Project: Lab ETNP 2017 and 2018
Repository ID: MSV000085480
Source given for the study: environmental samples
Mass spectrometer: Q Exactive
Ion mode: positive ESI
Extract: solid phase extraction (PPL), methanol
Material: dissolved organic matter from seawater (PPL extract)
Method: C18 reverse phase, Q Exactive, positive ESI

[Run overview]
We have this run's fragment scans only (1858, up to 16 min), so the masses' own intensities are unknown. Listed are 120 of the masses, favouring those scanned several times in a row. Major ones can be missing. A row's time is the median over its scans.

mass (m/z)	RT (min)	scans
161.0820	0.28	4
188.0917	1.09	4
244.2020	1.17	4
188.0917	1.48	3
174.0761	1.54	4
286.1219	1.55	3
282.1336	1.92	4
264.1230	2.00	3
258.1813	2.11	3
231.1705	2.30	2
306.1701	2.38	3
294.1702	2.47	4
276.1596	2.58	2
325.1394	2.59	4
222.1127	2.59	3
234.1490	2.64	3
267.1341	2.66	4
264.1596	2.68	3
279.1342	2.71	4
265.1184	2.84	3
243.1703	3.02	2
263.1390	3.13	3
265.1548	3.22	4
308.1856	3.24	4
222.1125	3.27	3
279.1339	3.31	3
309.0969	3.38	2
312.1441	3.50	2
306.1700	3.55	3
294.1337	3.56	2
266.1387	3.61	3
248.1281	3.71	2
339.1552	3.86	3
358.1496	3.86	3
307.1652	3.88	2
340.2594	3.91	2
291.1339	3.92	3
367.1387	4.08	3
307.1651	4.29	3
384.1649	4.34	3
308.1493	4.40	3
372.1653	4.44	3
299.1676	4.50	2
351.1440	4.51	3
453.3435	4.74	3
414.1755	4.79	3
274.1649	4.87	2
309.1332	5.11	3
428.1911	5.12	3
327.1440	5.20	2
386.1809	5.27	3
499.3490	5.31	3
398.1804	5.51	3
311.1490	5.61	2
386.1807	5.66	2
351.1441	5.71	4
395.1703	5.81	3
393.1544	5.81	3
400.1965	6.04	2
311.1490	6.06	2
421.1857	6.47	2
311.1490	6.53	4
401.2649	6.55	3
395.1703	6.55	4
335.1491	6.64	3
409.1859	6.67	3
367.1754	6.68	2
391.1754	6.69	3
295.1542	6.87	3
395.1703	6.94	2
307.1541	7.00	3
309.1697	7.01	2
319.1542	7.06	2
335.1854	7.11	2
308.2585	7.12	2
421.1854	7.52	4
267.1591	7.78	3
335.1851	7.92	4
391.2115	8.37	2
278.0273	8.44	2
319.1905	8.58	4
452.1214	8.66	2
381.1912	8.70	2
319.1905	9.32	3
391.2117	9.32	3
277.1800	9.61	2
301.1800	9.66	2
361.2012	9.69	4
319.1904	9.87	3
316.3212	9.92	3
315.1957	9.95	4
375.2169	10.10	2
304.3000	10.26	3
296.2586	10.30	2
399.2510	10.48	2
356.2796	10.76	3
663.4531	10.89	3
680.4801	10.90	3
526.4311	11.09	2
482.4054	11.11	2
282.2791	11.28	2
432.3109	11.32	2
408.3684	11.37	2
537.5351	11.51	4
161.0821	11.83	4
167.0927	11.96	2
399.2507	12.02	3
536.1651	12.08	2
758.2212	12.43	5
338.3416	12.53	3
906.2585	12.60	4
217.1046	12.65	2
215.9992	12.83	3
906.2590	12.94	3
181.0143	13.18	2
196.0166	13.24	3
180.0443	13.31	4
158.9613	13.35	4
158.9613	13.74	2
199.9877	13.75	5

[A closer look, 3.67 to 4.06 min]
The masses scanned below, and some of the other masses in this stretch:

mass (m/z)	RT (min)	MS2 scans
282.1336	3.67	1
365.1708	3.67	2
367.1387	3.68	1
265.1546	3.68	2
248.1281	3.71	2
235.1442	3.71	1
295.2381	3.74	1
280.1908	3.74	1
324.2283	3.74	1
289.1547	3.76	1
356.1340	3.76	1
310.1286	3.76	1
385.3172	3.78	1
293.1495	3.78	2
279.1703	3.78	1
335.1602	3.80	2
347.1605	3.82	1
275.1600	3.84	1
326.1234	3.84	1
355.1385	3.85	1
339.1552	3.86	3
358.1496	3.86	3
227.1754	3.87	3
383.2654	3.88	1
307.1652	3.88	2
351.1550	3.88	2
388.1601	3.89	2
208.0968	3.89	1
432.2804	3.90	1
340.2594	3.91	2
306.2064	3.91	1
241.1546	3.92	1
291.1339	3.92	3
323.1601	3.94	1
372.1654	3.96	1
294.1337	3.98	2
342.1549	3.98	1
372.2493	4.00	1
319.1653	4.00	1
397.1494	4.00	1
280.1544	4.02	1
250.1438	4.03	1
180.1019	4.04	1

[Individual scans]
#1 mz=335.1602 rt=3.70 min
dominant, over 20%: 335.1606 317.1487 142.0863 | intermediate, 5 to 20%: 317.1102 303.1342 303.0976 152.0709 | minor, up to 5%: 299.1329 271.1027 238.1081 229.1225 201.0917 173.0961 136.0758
Tentative composition C17H23N2O5+.
Fragment ions:
- 136.0758 C8H10NO+
- 142.0863 C7H12NO2+
- 152.0709 C8H10NO2+
- 173.0961 C12H13O+
- 201.0917 C13H13O2+
- 229.1225 C15H17O2+
- 238.1081 C12H16NO4+ loss of C5H7NO
- 303.1342 C16H19N2O4+ loss of CH4O
- 317.1487 C17H21N2O4+ loss of H2O
- 335.1606 precursor

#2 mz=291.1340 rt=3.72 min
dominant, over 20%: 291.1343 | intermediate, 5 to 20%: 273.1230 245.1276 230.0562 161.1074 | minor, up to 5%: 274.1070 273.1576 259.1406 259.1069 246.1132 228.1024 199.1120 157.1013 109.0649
Ion formula C15H19N2O4+; adduct and structure open.
Fragment ions:
- 109.0649 C7H9O+
- 157.1013 C12H13+
- 161.1074 C10H13N2+
- 199.1120 C14H15O+ loss of CH4N2O3
- 228.1024 C14H14NO2+ loss of CH5NO2
- 246.1132 C14H16NO3+ loss of CH3NO
- 259.1069 C14H15N2O3+ loss of CH4O
- 273.1230 C15H17N2O3+ loss of H2O
- 274.1070 C15H16NO4+ loss of NH3
- 291.1343 precursor

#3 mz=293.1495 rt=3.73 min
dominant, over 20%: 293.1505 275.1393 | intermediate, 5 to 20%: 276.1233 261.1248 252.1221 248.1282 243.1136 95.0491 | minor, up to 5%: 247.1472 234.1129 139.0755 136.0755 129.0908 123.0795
Ion formula C15H21N2O4+; adduct and structure open.
Fragment ions:
- 95.0491 C6H7O+
- 129.0908 C7H13O2+
- 136.0755 C8H10NO+
- 139.0755 C8H11O2+
- 234.1129 C13H16NO3+ loss of C2H5NO
- 243.1136 C14H15N2O2+
- 248.1282 C14H18NO3+ loss of CH3NO
- 275.1393 C15H19N2O3+ loss of H2O
- 276.1233 C15H18NO4+ loss of NH3
- 293.1505 precursor
Candidates for C15H20N2O4 [M+H]+, with the chance of each:
- 5% Epiderstatin, CC1CC(C)C(O)=NC1=CC(=O)CC1CC(=O)N=C(O)C1
- 5% Bripiodionen, CC(C)C1OC(=C2C(=O)C(CC(N)=O)N=C2O)C=CC1C
- 90% something else

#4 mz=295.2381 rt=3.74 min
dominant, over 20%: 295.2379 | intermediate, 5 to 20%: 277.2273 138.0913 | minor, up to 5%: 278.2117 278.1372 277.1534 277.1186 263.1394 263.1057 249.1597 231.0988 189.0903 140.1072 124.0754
Tentative composition C17H31N2O2+.
Fragment ions:
- 124.0754 C7H10NO+
- 138.0913 C8H12NO+
- 140.1072 C8H14NO+
- 277.2273 C17H29N2O+ loss of H2O
- 278.2117 C17H28NO2+ loss of NH3
- 295.2379 precursor

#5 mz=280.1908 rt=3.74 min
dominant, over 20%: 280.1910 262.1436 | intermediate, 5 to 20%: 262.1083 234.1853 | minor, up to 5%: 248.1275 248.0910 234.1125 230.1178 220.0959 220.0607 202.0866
Tentative composition C16H26NO3+.

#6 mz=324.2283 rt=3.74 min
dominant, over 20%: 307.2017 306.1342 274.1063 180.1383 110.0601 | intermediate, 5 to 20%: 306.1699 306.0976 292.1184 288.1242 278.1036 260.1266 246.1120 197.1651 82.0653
Ion C17H30N3O3+, likely [M+H]+ of C17H29N3O3; structure open. A better scan would help confirm this.
Fragment ions:
- 82.0653 C5H8N+
- 110.0601 C6H8NO+
- 180.1383 C11H18NO+
- 197.1651 C11H21N2O+
- 307.2017 C17H27N2O3+ loss of NH3

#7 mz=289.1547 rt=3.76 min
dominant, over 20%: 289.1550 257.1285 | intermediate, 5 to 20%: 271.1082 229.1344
Ion formula C16H21N2O3+; adduct and structure open.
Fragment ions:
- 229.1344 C14H17N2O+ loss of C2H4O2
- 257.1285 C15H17N2O2+ loss of CH4O
- 289.1550 precursor

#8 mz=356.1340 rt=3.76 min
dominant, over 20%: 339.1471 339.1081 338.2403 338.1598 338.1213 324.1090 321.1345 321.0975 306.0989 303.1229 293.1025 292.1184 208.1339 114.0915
Ion formula C16H22NO8+; adduct and structure open.
Fragment ions:
- 208.1339 C12H18NO2+
- 292.1184 C15H18NO5+ loss of CH2O2 + H2O
- 293.1025 C15H17O6+ loss of CH5NO2
- 321.0975 C16H17O7+ loss of H2O + NH3
- 324.1090 C15H18NO7+ loss of CH4O
- 339.1081 C16H19O8+ loss of NH3

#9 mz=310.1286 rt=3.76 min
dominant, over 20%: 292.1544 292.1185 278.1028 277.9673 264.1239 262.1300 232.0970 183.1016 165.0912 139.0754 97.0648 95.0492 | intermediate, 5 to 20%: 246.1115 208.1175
Ion formula C15H20NO6+; adduct and structure open.
Fragment ions:
- 95.0492 C6H7O+
- 97.0648 C6H9O+
- 139.0754 C8H11O2+
- 165.0912 C10H13O2+
- 183.1016 C10H15O3+
- 232.0970 C13H14NO3+ loss of C2H6O3
- 264.1239 C14H18NO4+ loss of CH2O2
- 278.1028 C14H16NO5+ loss of CH4O
- 292.1185 C15H18NO5+ loss of H2O

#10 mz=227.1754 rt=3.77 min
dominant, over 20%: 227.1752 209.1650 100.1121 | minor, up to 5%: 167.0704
Ion formula C12H23N2O2+; adduct and structure open.
Fragment ions:
- 100.1121 C6H14N+
- 209.1650 C12H21N2O+ loss of H2O
- 227.1752 precursor

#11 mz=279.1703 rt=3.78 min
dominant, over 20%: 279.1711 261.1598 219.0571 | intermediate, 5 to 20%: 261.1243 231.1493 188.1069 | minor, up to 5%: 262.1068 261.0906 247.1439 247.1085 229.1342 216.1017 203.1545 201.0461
Tentative composition C15H23N2O3+. A better scan would help confirm this.

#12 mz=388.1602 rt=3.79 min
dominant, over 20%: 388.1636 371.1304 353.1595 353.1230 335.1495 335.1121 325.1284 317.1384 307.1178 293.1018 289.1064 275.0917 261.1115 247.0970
Ion C17H26NO9+, likely [M+NH4]+ of C17H22O9; structure open.
Fragment ions:
- 247.0970 C14H15O4+
- 261.1115 C15H17O4+
- 275.0917 C15H15O5+
- 289.1064 C16H17O5+
- 293.1018 C15H17O6+
- 307.1178 C16H19O6+
- 325.1284 C16H21O7+ loss of CH5NO2
- 335.1121 C17H19O7+ loss of 2 H2O + NH3
- 353.1230 C17H21O8+ loss of H2O + NH3
- 388.1636 precursor

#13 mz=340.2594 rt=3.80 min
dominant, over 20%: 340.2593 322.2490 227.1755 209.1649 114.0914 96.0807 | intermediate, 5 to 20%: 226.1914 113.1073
Ion formula C18H34N3O3+; adduct and structure open. Class: Lactams.
Fragment ions:
- 96.0807 C6H10N+
- 113.1073 C6H13N2+
- 114.0914 C6H12NO+
- 209.1649 C12H21N2O+
- 226.1914 C12H24N3O+
- 227.1755 C12H23N2O2+
- 322.2490 C18H32N3O2+ loss of H2O
- 340.2593 precursor

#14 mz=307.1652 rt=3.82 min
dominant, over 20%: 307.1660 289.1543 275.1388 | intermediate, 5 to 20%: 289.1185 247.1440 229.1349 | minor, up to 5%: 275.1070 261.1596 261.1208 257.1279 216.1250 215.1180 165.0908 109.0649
Ion C16H23N2O4+, likely [M+H]+ of C16H22N2O4; structure open.
Fragment ions:
- 109.0649 C7H9O+
- 165.0908 C10H13O2+
- 215.1180 C13H15N2O+ loss of C3H8O3
- 247.1440 C14H19N2O2+ loss of C2H4O2
- 257.1279 C15H17N2O2+
- 261.1596 C15H21N2O2+ loss of CH2O2
- 275.1388 C15H19N2O3+ loss of CH4O
- 289.1543 C16H21N2O3+ loss of H2O
- 307.1660 precursor

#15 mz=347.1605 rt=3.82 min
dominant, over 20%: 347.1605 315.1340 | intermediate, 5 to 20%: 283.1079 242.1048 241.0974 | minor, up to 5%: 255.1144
Ion formula C18H23N2O5+; adduct and structure open.
Fragment ions:
- 241.0974 C14H13N2O2+
- 283.1079 C16H15N2O3+
- 315.1340 C17H19N2O4+ loss of CH4O
- 347.1605 precursor

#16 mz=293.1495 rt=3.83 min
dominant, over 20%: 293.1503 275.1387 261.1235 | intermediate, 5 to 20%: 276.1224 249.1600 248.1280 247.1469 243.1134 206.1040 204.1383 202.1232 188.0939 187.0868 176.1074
Ion formula C15H21N2O4+; adduct and structure open.
Fragment ions:
- 176.1074 C11H14NO+
- 187.0868 C11H11N2O+
- 202.1232 C13H16NO+ loss of C2H5NO3
- 204.1383 C13H18NO+ loss of C2H3NO3
- 243.1134 C14H15N2O2+
- 248.1280 C14H18NO3+ loss of CH3NO
- 249.1600 C14H21N2O2+ loss of CO2
- 261.1235 C14H17N2O3+ loss of CH4O
- 275.1387 C15H19N2O3+ loss of H2O
- 276.1224 C15H18NO4+ loss of NH3
- 293.1503 precursor

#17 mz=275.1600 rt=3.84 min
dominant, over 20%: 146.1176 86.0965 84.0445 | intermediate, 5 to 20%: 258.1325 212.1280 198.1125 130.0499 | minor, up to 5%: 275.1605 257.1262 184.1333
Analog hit: gamma-Glutamylleucine | CC(C)CC(N=C(O)CCC(N)C(=O)O)C(=O)O | [M+H]+ | delta +14.0157 | +CH2. So [M+H]+ of C12H22N2O5. Probably one more CH2 (methylated form or homolog); the site is not known.
Fragment ions:
- 84.0445 C4H6NO+
- 86.0965 C5H12N+
- 130.0499 C5H8NO3+
- 146.1176 C7H16NO2+
- 184.1333 C10H18NO2+ loss of C2H5NO3
- 198.1125 C10H16NO3+ loss of C2H7NO2
- 212.1280 C11H18NO3+ loss of CH5NO2
- 275.1605 precursor

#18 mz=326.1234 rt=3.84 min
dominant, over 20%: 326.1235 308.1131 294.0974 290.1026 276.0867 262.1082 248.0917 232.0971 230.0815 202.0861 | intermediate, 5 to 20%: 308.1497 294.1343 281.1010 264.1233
Ion formula C15H20NO7+; adduct and structure open.
Fragment ions:
- 202.0861 C12H12NO2+
- 230.0815 C13H12NO3+
- 232.0971 C13H14NO3+ loss of C2H6O4
- 248.0917 C13H14NO4+ loss of C2H6O3
- 262.1082 C14H16NO4+ loss of CH2O2 + H2O
- 264.1233 C14H18NO4+ loss of CH2O3
- 276.0867 C14H14NO5+
- 290.1026 C15H16NO5+ loss of 2 H2O
- 294.0974 C14H16NO6+ loss of CH4O
- 308.1131 C15H18NO6+ loss of H2O
- 326.1235 precursor

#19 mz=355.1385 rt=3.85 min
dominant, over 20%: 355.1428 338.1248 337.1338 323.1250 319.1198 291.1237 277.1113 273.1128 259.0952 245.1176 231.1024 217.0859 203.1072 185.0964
Ion C17H23O8+, likely [M+H]+ of C17H22O8; structure open.
Fragment ions:
- 185.0964 C13H13O+
- 203.1072 C13H15O2+
- 217.0859 C13H13O3+
- 231.1024 C14H15O3+
- 245.1176 C15H17O3+
- 273.1128 C16H17O4+
- 291.1237 C16H19O5+ loss of CH2O2 + H2O
- 355.1428 precursor

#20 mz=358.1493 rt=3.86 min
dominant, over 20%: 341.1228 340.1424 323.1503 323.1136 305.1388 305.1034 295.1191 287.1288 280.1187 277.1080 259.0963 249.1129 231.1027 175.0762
Ion formula C16H24NO8+; adduct and structure open.
Fragment ions:
- 175.0762 C11H11O2+
- 249.1129 C14H17O4+
- 259.0963 C15H15O4+
- 277.1080 C15H17O5+
- 280.1187 C14H18NO5+ loss of C2H6O3
- 323.1136 C16H19O7+ loss of H2O + NH3
- 341.1228 C16H21O8+ loss of NH3

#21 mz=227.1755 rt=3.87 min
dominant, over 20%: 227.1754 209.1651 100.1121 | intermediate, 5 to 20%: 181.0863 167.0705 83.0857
Ion formula C12H23N2O2+; adduct and structure open.
Fragment ions:
- 83.0857 C6H11+
- 100.1121 C6H14N+
- 209.1651 C12H21N2O+ loss of H2O
- 227.1754 precursor

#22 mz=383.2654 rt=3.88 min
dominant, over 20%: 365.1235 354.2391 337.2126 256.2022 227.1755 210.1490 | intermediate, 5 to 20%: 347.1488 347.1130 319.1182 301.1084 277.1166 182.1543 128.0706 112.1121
Fragments with one fitting formula: 128.0706 C6H10NO2+, 112.1121 C7H14N+. Candidate ion formulas, none certain: C19H35N4O4+, score 0.32.

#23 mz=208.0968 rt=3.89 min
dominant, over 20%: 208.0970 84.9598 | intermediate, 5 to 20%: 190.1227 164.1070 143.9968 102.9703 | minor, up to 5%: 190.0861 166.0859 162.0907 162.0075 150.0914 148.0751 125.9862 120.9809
Tentative composition C11H14NO3+. This ion alone may not settle the call.

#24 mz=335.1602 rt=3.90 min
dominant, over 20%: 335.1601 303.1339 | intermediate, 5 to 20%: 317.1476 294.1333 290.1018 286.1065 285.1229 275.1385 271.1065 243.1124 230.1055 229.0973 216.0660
Ion formula C17H23N2O5+; adduct and structure open.
Fragment ions:
- 216.0660 C12H10NO3+
- 229.0973 C13H13N2O2+
- 243.1124 C14H15N2O2+ loss of C3H8O3
- 275.1385 C15H19N2O3+ loss of C2H4O2
- 285.1229 C16H17N2O3+
- 290.1018 C15H16NO5+ loss of C2H7N
- 294.1333 C15H20NO5+ loss of C2H3N
- 303.1339 C16H19N2O4+ loss of CH4O
- 335.1601 precursor

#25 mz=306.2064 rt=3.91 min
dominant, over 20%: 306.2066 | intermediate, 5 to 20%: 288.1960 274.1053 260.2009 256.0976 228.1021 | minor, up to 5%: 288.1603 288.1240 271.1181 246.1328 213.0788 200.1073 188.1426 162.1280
Ion C18H28NO3+, likely [M+H]+ of C18H27NO3; structure open.

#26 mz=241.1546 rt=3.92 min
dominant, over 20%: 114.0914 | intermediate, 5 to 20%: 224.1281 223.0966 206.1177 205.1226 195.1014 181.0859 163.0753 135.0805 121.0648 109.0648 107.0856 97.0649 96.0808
Ion formula C12H21N2O3+; adduct and structure open.
Fragment ions:
- 96.0808 C6H10N+
- 97.0649 C6H9O+
- 107.0856 C8H11+
- 109.0648 C7H9O+
- 114.0914 C6H12NO+
- 121.0648 C8H9O+
- 135.0805 C9H11O+
- 163.0753 C10H11O2+
- 181.0859 C10H13O3+ loss of C2H8N2
- 195.1014 C11H15O3+ loss of CH6N2
- 206.1177 C12H16NO2+ loss of H2O + NH3
- 224.1281 C12H18NO3+ loss of NH3

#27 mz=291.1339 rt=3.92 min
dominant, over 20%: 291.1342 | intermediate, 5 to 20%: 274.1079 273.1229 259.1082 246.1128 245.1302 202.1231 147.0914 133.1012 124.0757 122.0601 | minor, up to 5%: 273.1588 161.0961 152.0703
Ion formula C15H19N2O4+; adduct and structure open.
Fragment ions:
- 122.0601 C7H8NO+
- 124.0757 C7H10NO+
- 133.1012 C10H13+
- 147.0914 C9H11N2+
- 152.0703 C8H10NO2+
- 161.0961 C11H13O+
- 202.1231 C13H16NO+ loss of C2H3NO3
- 246.1128 C14H16NO3+ loss of CH3NO
- 259.1082 C14H15N2O3+ loss of CH4O
- 273.1229 C15H17N2O3+ loss of H2O
- 274.1079 C15H16NO4+ loss of NH3
- 291.1342 precursor

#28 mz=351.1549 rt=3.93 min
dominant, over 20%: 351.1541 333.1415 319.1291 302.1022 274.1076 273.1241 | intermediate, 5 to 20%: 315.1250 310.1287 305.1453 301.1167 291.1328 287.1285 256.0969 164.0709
Ion C17H23N2O6+, likely [M+H]+ of C17H22N2O6; structure open. A better scan would help confirm this.
Fragment ions:
- 164.0709 C9H10NO2+
- 256.0969 C15H14NO3+
- 273.1241 C15H17N2O3+ loss of C2H6O3
- 274.1076 C15H16NO4+ loss of C2H7NO2
- 302.1022 C16H16NO5+
- 310.1287 C15H20NO6+ loss of C2H3N
- 319.1291 C16H19N2O5+ loss of CH4O
- 351.1541 precursor
Candidates for C17H22N2O6 [M+H]+, with the chance of each:
- 11% COCCNC(=O)c1c(-c2ccc(OC)c(OC)c2)noc1C(C)O
- 6% COC(=O)C1=C(Nc2cc(OC)c(OC)cc2C)C(=O)N(CCO)C1
- 6% NC1C2C(CC(=O)O)OCC=C3CN4CCC1(C(=O)C(=O)O)C4CC32
- 77% something else

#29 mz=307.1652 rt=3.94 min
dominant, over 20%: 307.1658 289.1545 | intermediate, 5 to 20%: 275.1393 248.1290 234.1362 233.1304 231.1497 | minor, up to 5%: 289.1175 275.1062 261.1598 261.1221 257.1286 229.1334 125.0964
Ion formula C16H23N2O4+; adduct and structure open.
Fragment ions:
- 125.0964 C8H13O+
- 229.1334 C14H17N2O+ loss of C2H6O3
- 231.1497 C14H19N2O+ loss of C2H4O3
- 234.1362 C13H18N2O2+•
- 248.1290 C14H18NO3+ loss of C2H5NO
- 257.1286 C15H17N2O2+
- 261.1598 C15H21N2O2+ loss of CH2O2
- 275.1393 C15H19N2O3+ loss of CH4O
- 289.1545 C16H21N2O3+ loss of H2O
- 307.1658 precursor

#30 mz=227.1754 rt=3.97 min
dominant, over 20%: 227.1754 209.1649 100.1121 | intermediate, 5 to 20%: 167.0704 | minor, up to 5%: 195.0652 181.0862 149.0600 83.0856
Ion formula C12H23N2O2+; adduct and structure open.
Fragment ions:
- 83.0856 C6H11+
- 100.1121 C6H14N+
- 209.1649 C12H21N2O+ loss of H2O
- 227.1754 precursor
Candidates for C12H22N2O2 [M+H]+, with the chance of each:
- 17% 1,8-diazacyclotetradecane-2,7-dione, O=C1CCCCC(=O)NCCCCCCN1
- 83% something else

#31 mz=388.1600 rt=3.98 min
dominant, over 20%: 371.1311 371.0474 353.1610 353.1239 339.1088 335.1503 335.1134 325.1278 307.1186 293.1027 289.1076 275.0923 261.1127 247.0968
Ion C17H26NO9+, likely [M+NH4]+ of C17H22O9; structure open. Class: Prenol lipids. A better scan would help confirm this.
Fragment ions:
- 247.0968 C14H15O4+
- 261.1127 C15H17O4+
- 275.0923 C15H15O5+
- 289.1076 C16H17O5+
- 293.1027 C15H17O6+
- 307.1186 C16H19O6+
- 325.1278 C16H21O7+ loss of CH5NO2
- 335.1134 C17H19O7+ loss of 2 H2O + NH3
- 339.1088 C16H19O8+
- 353.1239 C17H21O8+ loss of H2O + NH3

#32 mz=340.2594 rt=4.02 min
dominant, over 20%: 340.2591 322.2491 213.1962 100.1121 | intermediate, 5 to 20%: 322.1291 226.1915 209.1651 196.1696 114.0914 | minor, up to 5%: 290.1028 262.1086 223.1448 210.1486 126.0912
Ion C18H34N3O3+, likely [M+H]+ of C18H33N3O3; structure open. Class: Lactams.
Fragment ions:
- 100.1121 C6H14N+
- 114.0914 C6H12NO+
- 126.0912 C7H12NO+
- 196.1696 C12H22NO+
- 209.1651 C12H21N2O+
- 210.1486 C12H20NO2+
- 213.1962 C12H25N2O+
- 223.1448 C12H19N2O2+
- 226.1915 C12H24N3O+
- 322.2491 C18H32N3O2+ loss of H2O
- 340.2591 precursor
Candidates for C18H33N3O3 [M+H]+, with the chance of each:
- 17% O=C1CCCCCNC(=O)CCCCC(=O)NCCCCCCN1 (in silico)
- 12% O=C1CCCCCNC(=O)CCCCCNC(=O)CCCCCN1
- 71% something else

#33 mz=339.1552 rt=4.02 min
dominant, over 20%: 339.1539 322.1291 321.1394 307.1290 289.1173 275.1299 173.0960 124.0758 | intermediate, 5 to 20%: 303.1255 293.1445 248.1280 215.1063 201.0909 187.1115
Tentative composition C16H23N2O6+.
Fragment ions:
- 124.0758 C7H10NO+
- 173.0960 C12H13O+
- 187.1115 C13H15O+
- 201.0909 C13H13O2+
- 215.1063 C14H15O2+
- 248.1280 C14H18NO3+ loss of C2H5NO3
- 307.1290 C15H19N2O5+ loss of CH4O
- 322.1291 C16H20NO6+ loss of NH3
- 339.1539 precursor

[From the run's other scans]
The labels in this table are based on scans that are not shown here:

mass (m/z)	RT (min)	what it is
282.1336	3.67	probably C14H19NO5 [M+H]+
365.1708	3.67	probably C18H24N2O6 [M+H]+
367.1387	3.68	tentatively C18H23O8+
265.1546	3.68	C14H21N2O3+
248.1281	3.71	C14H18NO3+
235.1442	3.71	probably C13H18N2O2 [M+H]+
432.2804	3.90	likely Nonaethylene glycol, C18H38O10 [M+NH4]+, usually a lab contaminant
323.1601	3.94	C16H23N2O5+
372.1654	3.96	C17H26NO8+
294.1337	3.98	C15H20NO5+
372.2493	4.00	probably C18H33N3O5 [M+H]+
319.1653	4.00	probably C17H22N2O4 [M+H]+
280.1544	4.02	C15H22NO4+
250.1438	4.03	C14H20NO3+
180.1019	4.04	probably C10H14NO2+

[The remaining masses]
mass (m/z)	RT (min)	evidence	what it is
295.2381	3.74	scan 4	tentatively C17H31N2O2+
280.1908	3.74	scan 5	tentatively C16H26NO3+
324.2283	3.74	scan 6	probably C17H29N3O3 [M+H]+
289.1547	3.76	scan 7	C16H21N2O3+
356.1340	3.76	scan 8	C16H22NO8+
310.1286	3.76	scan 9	C15H20NO6+
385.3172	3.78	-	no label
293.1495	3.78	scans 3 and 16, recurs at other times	C15H21N2O4+ (perhaps background, or a peak's tail)
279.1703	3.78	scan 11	tentatively C15H23N2O3+
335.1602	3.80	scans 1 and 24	tentatively C17H23N2O5+
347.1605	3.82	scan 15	C18H23N2O5+
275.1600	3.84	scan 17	probably C12H22N2O5 [M+H]+
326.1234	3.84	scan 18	C15H20NO7+
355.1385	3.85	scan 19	probably C17H22O8 [M+H]+
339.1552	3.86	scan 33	tentatively C16H23N2O6+
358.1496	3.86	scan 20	C16H24NO8+
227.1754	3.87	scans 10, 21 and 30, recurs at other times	C12H23N2O2+ (perhaps background, or a peak's tail)
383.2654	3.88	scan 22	no label
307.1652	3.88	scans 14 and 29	probably C16H22N2O4 [M+H]+
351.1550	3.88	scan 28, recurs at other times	probably C17H22N2O6 [M+H]+ (perhaps background, or a peak's tail)
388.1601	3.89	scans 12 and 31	probably C17H22O9 [M+NH4]+
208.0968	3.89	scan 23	tentatively C11H14NO3+
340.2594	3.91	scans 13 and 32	probably C18H33N3O3 [M+H]+
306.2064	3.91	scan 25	probably C18H27NO3 [M+H]+
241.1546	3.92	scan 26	C12H21N2O3+
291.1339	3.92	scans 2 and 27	C15H19N2O4+
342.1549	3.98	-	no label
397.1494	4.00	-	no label